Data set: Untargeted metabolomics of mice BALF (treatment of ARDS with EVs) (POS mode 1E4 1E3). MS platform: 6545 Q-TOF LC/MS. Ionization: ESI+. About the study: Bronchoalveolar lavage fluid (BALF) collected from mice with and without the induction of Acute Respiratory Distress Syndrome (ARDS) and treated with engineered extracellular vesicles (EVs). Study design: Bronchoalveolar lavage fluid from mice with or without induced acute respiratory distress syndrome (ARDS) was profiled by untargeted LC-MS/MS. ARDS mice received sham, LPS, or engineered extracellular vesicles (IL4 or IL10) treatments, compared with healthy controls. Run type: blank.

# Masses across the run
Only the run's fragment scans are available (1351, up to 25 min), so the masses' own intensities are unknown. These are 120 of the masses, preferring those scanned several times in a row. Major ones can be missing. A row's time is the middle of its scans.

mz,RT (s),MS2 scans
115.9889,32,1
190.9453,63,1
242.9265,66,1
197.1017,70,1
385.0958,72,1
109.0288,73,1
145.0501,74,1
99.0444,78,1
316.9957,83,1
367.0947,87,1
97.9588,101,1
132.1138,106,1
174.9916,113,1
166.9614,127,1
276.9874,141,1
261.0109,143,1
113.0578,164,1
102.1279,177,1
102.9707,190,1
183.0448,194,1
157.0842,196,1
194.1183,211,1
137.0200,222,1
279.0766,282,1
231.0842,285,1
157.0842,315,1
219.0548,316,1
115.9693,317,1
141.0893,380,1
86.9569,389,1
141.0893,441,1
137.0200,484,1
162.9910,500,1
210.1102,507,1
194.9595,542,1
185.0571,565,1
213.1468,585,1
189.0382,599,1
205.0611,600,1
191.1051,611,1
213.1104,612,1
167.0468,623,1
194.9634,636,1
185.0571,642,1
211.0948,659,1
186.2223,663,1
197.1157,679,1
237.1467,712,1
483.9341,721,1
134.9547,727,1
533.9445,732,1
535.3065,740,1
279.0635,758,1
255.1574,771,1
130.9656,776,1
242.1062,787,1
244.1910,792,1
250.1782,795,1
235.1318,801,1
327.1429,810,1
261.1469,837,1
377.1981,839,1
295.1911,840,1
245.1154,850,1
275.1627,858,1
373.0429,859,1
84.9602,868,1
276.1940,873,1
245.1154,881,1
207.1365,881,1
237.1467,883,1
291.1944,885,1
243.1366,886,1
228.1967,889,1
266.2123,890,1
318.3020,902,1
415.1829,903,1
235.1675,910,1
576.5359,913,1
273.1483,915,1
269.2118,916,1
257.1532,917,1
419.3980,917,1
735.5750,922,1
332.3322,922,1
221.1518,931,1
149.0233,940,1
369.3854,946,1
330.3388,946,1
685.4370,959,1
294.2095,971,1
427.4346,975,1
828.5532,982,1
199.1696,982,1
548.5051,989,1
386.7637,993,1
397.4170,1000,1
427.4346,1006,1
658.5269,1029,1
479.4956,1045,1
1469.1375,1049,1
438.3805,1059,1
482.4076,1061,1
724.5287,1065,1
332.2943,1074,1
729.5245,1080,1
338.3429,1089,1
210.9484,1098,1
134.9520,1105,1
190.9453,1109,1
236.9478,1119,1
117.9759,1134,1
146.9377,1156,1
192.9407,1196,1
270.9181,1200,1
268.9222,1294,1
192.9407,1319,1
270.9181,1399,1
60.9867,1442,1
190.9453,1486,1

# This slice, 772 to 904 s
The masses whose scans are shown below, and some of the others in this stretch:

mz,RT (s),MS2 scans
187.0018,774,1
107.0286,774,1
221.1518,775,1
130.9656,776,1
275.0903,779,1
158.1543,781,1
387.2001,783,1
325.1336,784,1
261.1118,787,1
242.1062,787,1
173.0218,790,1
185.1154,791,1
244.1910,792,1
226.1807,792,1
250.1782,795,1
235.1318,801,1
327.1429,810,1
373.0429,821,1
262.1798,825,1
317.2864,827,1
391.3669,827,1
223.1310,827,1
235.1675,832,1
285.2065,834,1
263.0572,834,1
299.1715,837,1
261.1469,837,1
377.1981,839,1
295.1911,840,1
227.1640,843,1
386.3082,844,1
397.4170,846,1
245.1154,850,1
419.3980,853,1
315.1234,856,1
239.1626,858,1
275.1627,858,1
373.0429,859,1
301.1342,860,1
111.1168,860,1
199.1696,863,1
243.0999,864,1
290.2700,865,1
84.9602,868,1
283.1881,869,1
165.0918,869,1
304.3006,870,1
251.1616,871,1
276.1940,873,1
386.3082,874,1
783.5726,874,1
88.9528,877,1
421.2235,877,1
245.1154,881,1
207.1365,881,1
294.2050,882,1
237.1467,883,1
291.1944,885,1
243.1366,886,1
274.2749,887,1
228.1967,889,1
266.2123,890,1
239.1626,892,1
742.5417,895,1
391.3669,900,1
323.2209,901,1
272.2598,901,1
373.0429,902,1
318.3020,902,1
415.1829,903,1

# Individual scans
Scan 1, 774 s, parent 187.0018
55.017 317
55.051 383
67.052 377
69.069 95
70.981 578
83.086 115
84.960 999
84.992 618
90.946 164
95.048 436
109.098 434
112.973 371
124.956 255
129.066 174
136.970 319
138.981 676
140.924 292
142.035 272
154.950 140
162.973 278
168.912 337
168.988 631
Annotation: No confident formula. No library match.

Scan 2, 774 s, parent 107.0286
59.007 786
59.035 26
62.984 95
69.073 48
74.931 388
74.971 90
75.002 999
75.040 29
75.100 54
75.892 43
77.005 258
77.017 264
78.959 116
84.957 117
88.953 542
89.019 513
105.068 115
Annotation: Precursor loses H2O to 89.019, CH4O to 75.002. No confident formula. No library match.

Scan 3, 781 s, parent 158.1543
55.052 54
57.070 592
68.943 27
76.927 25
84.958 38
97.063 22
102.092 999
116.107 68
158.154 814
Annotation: Ion C9H20NO+, likely [M+H]+ of C9H19NO; structure open.
Fragment ions:
  57.070 C4H9+
  102.092 C5H12NO+
  116.107 C6H14NO+
  158.154 precursor

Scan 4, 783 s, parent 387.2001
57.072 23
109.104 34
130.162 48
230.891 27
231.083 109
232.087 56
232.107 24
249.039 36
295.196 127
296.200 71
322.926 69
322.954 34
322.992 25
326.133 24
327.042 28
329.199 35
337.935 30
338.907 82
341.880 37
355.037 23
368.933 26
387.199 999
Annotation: No confident formula. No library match.

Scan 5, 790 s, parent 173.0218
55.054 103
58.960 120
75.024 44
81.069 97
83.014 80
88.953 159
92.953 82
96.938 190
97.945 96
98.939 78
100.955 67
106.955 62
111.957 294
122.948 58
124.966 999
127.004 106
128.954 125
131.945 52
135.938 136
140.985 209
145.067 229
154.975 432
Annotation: No confident formula. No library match.

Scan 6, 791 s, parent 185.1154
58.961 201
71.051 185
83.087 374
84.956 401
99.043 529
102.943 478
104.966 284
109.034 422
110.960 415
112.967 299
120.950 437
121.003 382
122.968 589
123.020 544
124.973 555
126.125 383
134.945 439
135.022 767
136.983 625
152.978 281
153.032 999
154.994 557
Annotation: No confident formula. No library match.

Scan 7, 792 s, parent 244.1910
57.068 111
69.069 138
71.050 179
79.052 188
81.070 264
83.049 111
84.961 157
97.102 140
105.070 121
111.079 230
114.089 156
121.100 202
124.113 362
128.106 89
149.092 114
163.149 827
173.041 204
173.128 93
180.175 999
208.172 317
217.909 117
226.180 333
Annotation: Ion C13H26NO3+, likely [M+H]+ of C13H25NO3; structure open.
Candidates for C13H25NO3 [M+H]+, with the chance of each:
  13-amino-13-oxotridecanoic acid, NC(=O)CCCCCCCCCCCC(=O)O (in silico) (0.11)
  not listed (0.89)
Fragment ions:
  69.069 C5H9+
  71.050 C4H7O+
  81.070 C6H9+
  83.049 C5H7O+
  97.102 C7H13+
  105.070 C8H9+
  111.079 C7H11O+
  121.100 C9H13+
  124.113 C8H14N+
  128.106 C7H14NO+
  163.149 C12H19+
  180.175 C12H22N+
  226.180 C13H24NO2+

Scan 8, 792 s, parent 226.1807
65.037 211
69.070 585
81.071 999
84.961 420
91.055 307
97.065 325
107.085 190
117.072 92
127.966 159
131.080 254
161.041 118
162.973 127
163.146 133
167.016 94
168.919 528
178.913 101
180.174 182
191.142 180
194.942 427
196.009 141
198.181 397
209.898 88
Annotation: Ion C13H24NO2+, likely [M+H]+ of C13H23NO2; structure open.
Fragment ions:
  65.037 C5H5+
  69.070 C5H9+
  81.071 C6H9+
  91.055 C7H7+
  97.065 C6H9O+
  107.085 C8H11+
  180.174 C12H22N+
  191.142 C13H19O+

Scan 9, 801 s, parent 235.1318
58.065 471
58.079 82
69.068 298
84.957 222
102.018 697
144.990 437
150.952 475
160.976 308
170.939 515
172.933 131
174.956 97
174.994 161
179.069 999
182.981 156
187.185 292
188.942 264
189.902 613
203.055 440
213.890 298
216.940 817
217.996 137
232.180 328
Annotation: Precursor loses C4H8 to 179.069. No confident formula. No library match.

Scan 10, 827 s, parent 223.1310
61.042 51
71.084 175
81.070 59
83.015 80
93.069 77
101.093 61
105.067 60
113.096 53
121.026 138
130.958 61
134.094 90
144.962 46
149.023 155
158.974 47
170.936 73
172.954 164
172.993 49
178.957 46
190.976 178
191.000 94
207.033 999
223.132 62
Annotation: No confident formula. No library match.

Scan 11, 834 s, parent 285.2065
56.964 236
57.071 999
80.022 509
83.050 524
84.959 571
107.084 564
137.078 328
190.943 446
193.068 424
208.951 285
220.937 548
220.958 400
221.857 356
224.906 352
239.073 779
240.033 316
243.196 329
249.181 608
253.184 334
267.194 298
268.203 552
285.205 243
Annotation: Best ion formula, uncertain: C16H29O4+. Some main peaks are unassigned, so the spectrum may be mixed.

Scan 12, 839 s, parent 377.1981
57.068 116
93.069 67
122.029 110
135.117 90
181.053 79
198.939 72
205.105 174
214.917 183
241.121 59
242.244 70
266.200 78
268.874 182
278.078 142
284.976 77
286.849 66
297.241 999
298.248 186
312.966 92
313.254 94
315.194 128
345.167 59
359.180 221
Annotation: Precursor loses SO3 to 297.241. No confident formula. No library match.

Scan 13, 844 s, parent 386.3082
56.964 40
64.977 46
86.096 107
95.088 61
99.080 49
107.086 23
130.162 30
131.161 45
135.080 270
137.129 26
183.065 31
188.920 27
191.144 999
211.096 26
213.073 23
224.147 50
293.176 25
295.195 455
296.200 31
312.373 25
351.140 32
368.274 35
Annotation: Tentatively 2,2'-Methylenebis(6-tert-butyl-4-ethylphenol), CCc1cc(Cc2cc(CC)cc(C(C)(C)C)c2O)c(O)c(C(C)(C)C)c1 (C25H36O2, [M+NH4]+). Class: Benzene and substituted derivatives. A better scan would help confirm this.
Candidates for C25H36O2 [M+NH4]+, with the chance of each:
  2,2'-Methylenebis(6-tert-butyl-4-ethylphenol), CCc1cc(Cc2cc(CC)cc(C(C)(C)C)c2O)c(O)c(C(C)(C)C)c1 (0.57)
  Cc1cc(C(C)(C)C)c(O)c(C)c1Cc1c(C)cc(C(C)(C)C)c(O)c1C (0.15)
  not listed (0.28)
Fragment ions:
  99.080 C6H11O+
  135.080 C9H11O+
  191.144 C13H19O+

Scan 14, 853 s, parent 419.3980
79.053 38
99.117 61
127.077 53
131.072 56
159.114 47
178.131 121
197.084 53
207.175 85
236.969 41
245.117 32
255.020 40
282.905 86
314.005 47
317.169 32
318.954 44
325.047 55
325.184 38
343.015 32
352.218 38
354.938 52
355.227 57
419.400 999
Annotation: Best ion formula, uncertain: C25H52N2NaO+. Another ion of the same compound would help confirm this.

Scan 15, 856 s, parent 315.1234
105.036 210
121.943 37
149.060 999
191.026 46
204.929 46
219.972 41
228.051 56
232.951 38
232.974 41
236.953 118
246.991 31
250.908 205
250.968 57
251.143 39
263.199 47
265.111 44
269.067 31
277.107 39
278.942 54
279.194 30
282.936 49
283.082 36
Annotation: [M+H]+ of C18H18O5, probably Diethylene glycol dibenzoate, O=C(OCCOCCOC(=O)c1ccccc1)c1ccccc1.
Candidates for C18H18O5 [M+H]+, with the chance of each:
  Diethylene glycol dibenzoate, O=C(OCCOCCOC(=O)c1ccccc1)c1ccccc1 (0.79)
  not listed (0.21)
Fragment ions:
  149.060 C9H9O2+ (piece *CCOC(=O)c1ccccc1)

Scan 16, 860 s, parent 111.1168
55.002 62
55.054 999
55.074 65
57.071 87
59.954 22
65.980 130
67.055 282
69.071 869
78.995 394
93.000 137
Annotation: Ion formula C8H15+; adduct and structure open.
Fragment ions:
  55.054 C4H7+
  57.071 C4H9+
  67.055 C5H7+
  69.071 C5H9+

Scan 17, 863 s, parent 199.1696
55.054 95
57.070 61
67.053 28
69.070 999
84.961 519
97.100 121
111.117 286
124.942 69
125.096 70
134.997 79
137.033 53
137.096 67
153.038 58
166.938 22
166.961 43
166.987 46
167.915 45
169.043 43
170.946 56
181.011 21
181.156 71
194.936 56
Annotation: Ion formula C12H23O2+; adduct and structure open.
Candidates, with the chance of each:
  CC(C)C(=O)OCC(C)(C)C(O)C(C)C as [M+H-H2O]+ (0.16)
  (1-hydroxy-2,2,4-trimethylpentan-3-yl) 2-methylpropanoate, CC(C)C(=O)OC(C(C)C)C(C)(C)CO as [M+H-H2O]+ (0.07)
  [(Z)-oct-5-enyl] 2-methylpropanoate, CCC=CCCCCOC(=O)C(C)C as [M+H]+ (0.04)
  not listed (0.73)
Fragment ions:
  55.054 C4H7+
  57.070 C4H9+
  69.070 C5H9+
  97.100 C7H13+
  111.117 C8H15+
  125.096 C8H13O+
  137.096 C9H13O+

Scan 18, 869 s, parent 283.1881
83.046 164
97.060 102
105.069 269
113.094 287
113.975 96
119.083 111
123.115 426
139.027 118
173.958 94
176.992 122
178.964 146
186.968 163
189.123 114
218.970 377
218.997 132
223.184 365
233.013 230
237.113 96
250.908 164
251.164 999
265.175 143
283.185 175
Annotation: Precursor loses H2O to 265.175. No confident formula. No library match.

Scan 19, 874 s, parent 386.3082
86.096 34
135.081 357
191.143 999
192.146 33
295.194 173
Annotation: Tentatively 2,2'-Methylenebis(6-tert-butyl-4-ethylphenol), CCc1cc(Cc2cc(CC)cc(C(C)(C)C)c2O)c(O)c(C(C)(C)C)c1 (C25H36O2, [M+NH4]+). Class: Benzene and substituted derivatives.
Candidates for C25H36O2 [M+NH4]+, with the chance of each:
  2,2'-Methylenebis(6-tert-butyl-4-ethylphenol), CCc1cc(Cc2cc(CC)cc(C(C)(C)C)c2O)c(O)c(C(C)(C)C)c1 (0.53)
  COc1c(Cc2cc(C)cc(C(C)(C)C)c2OC)cc(C)cc1C(C)(C)C (0.16)
  not listed (0.31)
Fragment ions:
  135.081 C9H11O+
  191.143 C13H19O+

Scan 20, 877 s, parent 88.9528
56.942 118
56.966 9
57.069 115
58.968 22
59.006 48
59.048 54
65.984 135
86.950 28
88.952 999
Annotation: No confident formula. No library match.

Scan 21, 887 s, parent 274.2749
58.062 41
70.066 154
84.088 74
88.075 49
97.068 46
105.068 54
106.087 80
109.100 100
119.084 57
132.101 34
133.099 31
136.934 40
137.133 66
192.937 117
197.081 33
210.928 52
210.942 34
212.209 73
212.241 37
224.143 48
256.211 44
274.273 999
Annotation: Best ion formula, uncertain: C16H36NO2+.

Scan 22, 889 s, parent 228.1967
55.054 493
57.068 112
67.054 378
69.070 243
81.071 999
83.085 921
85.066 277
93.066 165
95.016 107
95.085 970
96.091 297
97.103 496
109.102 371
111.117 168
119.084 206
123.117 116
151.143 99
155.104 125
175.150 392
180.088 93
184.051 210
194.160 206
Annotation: Ion formula C13H26NO2+; adduct and structure open.
Fragment ions:
  55.054 C4H7+
  67.054 C5H7+
  69.070 C5H9+
  81.071 C6H9+
  83.085 C6H11+
  85.066 C5H9O+
  95.085 C7H11+
  109.102 C8H13+
  111.117 C8H15+
  119.084 C9H11+
  123.117 C9H15+

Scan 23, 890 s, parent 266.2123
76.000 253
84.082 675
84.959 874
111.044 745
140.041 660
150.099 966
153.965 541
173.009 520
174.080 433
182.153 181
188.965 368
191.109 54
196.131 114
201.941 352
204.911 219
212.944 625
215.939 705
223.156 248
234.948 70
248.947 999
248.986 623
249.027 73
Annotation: Best ion formula, uncertain: C14H29NNaO2+. Another ion of the same compound would help confirm this. Some main peaks are unassigned, so the spectrum may be mixed.

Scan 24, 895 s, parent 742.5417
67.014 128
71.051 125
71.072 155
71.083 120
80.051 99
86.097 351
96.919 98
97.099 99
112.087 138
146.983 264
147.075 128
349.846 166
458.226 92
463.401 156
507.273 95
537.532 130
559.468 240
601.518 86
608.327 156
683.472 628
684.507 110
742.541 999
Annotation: Precursor loses C2H8NO4P to 601.518. No confident formula. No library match.

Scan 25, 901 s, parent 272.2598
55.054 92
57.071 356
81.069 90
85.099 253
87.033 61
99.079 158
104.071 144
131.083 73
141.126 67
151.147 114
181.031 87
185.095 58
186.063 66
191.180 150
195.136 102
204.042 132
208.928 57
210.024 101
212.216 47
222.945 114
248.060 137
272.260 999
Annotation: Best ion formula, uncertain: C16H34NO2+.

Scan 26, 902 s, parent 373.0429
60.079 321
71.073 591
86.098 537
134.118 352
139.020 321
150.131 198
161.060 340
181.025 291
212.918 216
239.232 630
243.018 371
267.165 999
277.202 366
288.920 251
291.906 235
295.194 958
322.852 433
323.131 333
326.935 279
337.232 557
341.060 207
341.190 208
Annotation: No confident formula. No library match.

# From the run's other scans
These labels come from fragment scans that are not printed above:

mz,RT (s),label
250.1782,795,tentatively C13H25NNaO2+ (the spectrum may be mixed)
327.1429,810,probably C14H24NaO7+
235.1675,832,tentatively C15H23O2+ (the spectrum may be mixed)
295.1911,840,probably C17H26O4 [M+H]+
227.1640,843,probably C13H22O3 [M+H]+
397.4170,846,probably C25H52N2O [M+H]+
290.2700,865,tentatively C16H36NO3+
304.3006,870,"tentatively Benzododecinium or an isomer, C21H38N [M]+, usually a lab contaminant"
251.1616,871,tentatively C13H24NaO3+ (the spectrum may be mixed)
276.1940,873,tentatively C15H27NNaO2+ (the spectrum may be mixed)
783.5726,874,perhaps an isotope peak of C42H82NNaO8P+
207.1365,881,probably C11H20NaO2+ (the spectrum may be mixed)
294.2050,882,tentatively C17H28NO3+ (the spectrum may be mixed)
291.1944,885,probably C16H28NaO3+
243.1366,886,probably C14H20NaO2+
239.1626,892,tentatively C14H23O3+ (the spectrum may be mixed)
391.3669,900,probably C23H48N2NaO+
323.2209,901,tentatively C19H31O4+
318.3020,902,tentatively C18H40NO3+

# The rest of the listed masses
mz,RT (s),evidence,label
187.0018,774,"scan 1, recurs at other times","unassigned (perhaps background, or a peak's tail)"
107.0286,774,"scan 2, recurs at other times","unassigned (perhaps background, or a peak's tail)"
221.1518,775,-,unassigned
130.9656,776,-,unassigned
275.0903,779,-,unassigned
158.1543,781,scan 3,probably C9H19NO [M+H]+
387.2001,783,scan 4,unassigned
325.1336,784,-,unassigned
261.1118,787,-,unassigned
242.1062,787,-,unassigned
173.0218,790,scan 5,unassigned
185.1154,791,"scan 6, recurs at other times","unassigned (perhaps background, or a peak's tail)"
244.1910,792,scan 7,probably C13H25NO3 [M+H]+
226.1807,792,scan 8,probably C13H23NO2 [M+H]+
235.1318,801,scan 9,unassigned
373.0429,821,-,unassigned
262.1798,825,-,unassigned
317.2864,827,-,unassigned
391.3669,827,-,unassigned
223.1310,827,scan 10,unassigned
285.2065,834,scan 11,tentatively C16H29O4+ (the spectrum may be mixed)
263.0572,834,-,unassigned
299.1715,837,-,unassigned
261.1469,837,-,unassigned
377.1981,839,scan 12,unassigned
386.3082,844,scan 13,"tentatively 2,2'-Methylenebis(6-tert-butyl-4-ethylphenol), C25H36O2 [M+NH4]+, usually a lab contaminant"
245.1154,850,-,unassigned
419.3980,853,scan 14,tentatively C25H52N2NaO+
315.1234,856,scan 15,"likely Diethylene glycol dibenzoate, C18H18O5 [M+H]+, usually a lab contaminant"
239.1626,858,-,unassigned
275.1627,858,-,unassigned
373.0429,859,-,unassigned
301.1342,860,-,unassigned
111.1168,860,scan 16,C8H15+
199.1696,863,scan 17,C12H23O2+
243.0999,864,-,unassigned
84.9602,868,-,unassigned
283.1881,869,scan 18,unassigned
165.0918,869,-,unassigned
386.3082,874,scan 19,"tentatively 2,2'-Methylenebis(6-tert-butyl-4-ethylphenol), C25H36O2 [M+NH4]+, usually a lab contaminant"
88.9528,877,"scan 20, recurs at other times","unassigned (perhaps background, or a peak's tail)"
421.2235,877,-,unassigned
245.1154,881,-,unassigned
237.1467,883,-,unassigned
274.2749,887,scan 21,tentatively C16H36NO2+
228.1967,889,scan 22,C13H26NO2+
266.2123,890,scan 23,tentatively C14H29NNaO2+ (the spectrum may be mixed)
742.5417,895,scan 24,unassigned
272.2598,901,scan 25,tentatively C16H34NO2+
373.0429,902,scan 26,unassigned
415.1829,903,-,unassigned